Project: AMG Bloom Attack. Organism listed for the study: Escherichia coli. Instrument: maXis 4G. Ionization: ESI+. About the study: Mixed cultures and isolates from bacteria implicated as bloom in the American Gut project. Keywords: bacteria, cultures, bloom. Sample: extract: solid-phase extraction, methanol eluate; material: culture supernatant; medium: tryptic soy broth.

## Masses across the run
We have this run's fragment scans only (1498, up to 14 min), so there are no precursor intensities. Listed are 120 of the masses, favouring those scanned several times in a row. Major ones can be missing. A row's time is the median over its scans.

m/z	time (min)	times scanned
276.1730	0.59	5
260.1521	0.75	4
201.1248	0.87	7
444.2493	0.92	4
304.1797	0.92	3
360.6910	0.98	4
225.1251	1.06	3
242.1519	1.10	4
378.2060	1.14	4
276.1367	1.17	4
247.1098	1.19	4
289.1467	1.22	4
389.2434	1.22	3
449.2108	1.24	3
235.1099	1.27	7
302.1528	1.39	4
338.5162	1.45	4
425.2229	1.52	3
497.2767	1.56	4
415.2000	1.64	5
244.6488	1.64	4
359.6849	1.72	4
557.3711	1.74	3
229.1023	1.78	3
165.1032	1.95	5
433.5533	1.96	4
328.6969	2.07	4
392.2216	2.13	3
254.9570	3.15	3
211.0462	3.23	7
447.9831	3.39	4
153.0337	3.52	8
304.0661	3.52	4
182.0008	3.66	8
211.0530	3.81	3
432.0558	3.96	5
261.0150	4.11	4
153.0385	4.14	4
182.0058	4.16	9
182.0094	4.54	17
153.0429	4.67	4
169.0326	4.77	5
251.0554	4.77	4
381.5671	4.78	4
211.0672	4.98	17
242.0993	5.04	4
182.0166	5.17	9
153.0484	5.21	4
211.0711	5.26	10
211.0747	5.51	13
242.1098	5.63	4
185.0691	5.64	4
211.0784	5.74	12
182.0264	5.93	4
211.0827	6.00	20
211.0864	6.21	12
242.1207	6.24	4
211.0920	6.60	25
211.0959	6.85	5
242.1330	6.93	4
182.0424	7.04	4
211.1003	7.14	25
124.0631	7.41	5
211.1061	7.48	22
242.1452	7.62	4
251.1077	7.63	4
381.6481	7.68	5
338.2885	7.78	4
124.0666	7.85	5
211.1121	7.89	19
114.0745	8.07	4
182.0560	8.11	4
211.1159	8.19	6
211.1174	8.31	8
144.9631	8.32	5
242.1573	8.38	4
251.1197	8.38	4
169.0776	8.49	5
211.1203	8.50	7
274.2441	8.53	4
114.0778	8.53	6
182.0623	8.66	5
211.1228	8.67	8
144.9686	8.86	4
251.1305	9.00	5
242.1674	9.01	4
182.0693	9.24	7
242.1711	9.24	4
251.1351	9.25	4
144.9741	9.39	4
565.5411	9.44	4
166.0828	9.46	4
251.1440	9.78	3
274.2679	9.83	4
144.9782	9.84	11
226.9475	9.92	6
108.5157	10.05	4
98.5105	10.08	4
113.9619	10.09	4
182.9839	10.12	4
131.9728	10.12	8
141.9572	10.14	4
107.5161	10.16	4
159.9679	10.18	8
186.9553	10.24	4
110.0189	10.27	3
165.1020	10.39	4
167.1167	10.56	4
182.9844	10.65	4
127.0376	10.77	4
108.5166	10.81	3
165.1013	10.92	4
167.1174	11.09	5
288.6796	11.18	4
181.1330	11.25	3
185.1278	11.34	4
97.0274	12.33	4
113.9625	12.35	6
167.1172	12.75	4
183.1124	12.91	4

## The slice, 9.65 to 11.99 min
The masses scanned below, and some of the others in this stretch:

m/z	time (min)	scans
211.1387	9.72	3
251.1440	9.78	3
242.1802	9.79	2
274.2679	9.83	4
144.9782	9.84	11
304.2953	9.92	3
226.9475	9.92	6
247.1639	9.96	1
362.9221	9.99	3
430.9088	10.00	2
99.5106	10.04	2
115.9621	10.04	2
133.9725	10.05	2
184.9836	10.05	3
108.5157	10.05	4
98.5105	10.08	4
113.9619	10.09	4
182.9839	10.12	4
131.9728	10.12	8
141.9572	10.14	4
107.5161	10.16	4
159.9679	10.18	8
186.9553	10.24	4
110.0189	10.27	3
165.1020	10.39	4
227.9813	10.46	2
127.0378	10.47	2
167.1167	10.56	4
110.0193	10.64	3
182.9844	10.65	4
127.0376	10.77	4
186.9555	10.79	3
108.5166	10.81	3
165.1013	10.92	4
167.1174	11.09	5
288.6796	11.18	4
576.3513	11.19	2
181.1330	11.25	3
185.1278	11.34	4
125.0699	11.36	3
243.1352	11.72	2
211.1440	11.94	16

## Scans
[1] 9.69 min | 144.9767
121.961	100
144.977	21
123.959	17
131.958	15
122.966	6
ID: Likely inorganic or metal-containing ion.

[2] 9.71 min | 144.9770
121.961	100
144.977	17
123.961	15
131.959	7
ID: Likely inorganic or metal-containing ion.

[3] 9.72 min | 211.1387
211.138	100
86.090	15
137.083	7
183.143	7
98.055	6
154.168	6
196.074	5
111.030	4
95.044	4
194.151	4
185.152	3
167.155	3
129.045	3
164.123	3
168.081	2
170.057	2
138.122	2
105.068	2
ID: Losses from the precursor: CO to 183.143. Formula: undetermined. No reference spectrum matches.

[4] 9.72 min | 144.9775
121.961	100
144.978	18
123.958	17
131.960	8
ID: Likely inorganic or metal-containing ion. This scan alone may not settle the call.

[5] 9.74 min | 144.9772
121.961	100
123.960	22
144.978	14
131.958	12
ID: Likely inorganic or metal-containing ion.

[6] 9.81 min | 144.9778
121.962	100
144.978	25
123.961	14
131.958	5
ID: Likely inorganic or metal-containing ion.

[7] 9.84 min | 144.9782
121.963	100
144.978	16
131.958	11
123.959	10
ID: Likely inorganic or metal-containing ion. This scan alone may not settle the call.

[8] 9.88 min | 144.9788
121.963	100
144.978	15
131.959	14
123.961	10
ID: Likely inorganic or metal-containing ion.

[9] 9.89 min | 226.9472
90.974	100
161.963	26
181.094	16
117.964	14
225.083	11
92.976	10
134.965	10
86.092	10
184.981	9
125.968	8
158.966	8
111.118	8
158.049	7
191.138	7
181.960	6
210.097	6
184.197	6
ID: Likely inorganic or metal-containing ion. This scan alone may not settle the call.

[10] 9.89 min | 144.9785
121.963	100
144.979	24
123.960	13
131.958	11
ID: Likely inorganic or metal-containing ion.

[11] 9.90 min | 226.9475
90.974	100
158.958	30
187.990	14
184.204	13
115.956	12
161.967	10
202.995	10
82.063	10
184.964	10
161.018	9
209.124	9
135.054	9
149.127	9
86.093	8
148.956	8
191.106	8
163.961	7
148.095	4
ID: Likely inorganic or metal-containing ion. This scan alone may not settle the call.

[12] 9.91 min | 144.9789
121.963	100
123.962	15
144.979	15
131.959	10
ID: Likely inorganic or metal-containing ion. This scan alone may not settle the call.

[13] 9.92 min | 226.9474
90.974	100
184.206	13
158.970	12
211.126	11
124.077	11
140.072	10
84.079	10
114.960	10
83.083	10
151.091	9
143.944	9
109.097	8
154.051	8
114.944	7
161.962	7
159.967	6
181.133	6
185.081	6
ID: Likely inorganic or metal-containing ion. This scan alone may not settle the call.

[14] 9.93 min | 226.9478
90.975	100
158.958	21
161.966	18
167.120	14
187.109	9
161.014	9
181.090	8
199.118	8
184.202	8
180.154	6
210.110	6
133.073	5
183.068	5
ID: Probably not a sample metabolite as such: salt cluster ion, C3H3O6Na4+.

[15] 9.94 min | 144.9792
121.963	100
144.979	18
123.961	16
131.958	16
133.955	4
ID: Likely inorganic or metal-containing ion. This scan alone may not settle the call.

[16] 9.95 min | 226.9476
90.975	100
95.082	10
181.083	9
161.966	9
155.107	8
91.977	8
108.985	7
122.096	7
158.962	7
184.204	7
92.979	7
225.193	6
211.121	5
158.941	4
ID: Likely inorganic or metal-containing ion. This scan alone may not settle the call.

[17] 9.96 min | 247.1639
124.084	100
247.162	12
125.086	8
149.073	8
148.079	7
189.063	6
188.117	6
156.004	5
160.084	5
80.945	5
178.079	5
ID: Best ion formula, uncertain: C12H19N6+. This scan alone may not settle the call. Much of the strong signal is not assigned to this ion.

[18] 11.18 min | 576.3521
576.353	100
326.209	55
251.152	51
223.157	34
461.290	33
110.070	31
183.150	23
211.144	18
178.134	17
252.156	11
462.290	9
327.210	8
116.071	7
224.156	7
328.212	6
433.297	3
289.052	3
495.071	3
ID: Ion C28H46N7O6+, likely [M+H]+ of C28H45N7O6; structure open. Likely class: Polypeptides.
Structure candidates for C28H45N7O6 [M+H]+, most likely first: CC(C)CC(NC(=O)C1CCCN1C(=O)C(CC(C)C)NC(=O)C(N)Cc1cnc[nH]1)C(=O)N1CCCC1C(=O)O, p=0.13; CCC(C)C(NC(=O)C1CCCN1C(=O)C(NC(=O)C(N)Cc1cnc[nH]1)C(C)CC)C(=O)N1CCCC1C(=O)O (in silico), p=0.04; CCC(C)C(NC(=O)C(N)Cc1cnc[nH]1)C(=O)N1CCCC1C(=O)NC(CC(C)C)C(=O)N1CCCC1C(=O)O (in silico), p=0.03; none of these, p=0.80
Peaks: 110.070 = C5H8N3+; 116.071 = C5H10NO2+; 178.134 = C10H16N3+; 183.150 = C10H19N2O+; 211.144 = C11H19N2O2+; 462.290 = C27H36N5O2+; 576.353 = C28H46N7O6+ precursor

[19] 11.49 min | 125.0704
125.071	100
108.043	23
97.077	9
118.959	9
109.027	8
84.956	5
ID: Ion C6H9N2O+, likely [M+H]+ of C6H8N2O; structure open.
Structure candidates for C6H8N2O [M+H]+, most likely first: 3,6-diaminocyclohexa-2,4-dien-1-one, NC1=CC(=O)C(N)C=C1, p=0.07; 2H-pyran-5-carboximidamide, N=C(N)C1=COCC=C1, p=0.04; none of these, p=0.89
Peaks: 97.077 = C5H9N2+ loss of CO; 108.043 = C6H6NO+ loss of NH3; 125.071 = C6H9N2O+ precursor

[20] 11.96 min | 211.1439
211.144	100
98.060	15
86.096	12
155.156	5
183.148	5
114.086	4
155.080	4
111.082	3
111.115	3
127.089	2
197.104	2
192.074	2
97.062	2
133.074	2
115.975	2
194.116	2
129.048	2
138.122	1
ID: The ion is C11H19N2O2+.
Structure candidates for C11H18N2O2 [M+H]+, most likely first: Cyclo(proline-leucine), CC(C)CC1NC(=O)C2CCCN2C1=O, p=0.10; CCCCC1NC(=O)C2CCCN2C1=O, p=0.05; none of these, p=0.85
Peaks: 86.096 = C5H12N+ loss of C6H7NO2; 98.060 = C5H8NO+ loss of C6H11NO; 111.115 = C8H15+ loss of C3H4N2O2; 133.074 = C8H9N2+; 155.080 = C7H11N2O2+ loss of C4H8; 183.148 = C10H19N2O+ loss of CO; 194.116 = C11H16NO2+ loss of NH3; 211.144 = C11H19N2O2+ precursor

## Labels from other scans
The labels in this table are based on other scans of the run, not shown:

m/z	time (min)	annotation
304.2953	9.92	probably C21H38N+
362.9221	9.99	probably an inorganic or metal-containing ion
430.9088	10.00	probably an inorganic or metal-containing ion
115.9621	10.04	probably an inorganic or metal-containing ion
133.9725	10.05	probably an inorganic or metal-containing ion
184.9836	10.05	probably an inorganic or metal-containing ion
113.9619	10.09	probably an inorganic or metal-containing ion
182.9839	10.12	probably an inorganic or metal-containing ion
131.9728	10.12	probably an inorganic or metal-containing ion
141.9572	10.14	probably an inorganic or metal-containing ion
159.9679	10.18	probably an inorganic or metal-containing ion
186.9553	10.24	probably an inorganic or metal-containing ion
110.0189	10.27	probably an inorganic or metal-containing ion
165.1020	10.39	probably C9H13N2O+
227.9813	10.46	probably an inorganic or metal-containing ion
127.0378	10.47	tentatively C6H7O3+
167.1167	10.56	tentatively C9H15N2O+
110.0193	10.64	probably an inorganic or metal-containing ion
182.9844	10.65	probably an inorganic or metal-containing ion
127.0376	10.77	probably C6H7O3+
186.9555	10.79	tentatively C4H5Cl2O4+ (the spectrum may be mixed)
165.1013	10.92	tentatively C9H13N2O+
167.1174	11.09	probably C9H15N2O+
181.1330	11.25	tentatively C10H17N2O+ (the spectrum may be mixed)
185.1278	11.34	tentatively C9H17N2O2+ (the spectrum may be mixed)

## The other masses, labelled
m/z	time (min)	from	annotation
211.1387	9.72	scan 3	unlabelled
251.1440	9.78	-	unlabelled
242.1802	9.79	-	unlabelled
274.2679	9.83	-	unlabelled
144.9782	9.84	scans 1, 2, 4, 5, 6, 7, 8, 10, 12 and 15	probably an inorganic or metal-containing ion
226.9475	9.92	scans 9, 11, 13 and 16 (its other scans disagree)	probably an inorganic or metal-containing ion
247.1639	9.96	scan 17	tentatively C12H19N6+ (the spectrum may be mixed)
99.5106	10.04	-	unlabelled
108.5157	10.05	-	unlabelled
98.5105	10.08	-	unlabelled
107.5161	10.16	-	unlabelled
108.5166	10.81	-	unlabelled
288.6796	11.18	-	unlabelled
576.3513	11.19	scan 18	probably C28H45N7O6 [M+H]+
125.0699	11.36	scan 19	probably C6H8N2O [M+H]+
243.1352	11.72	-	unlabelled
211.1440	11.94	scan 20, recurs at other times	C11H19N2O2+ (perhaps background, or a peak's tail)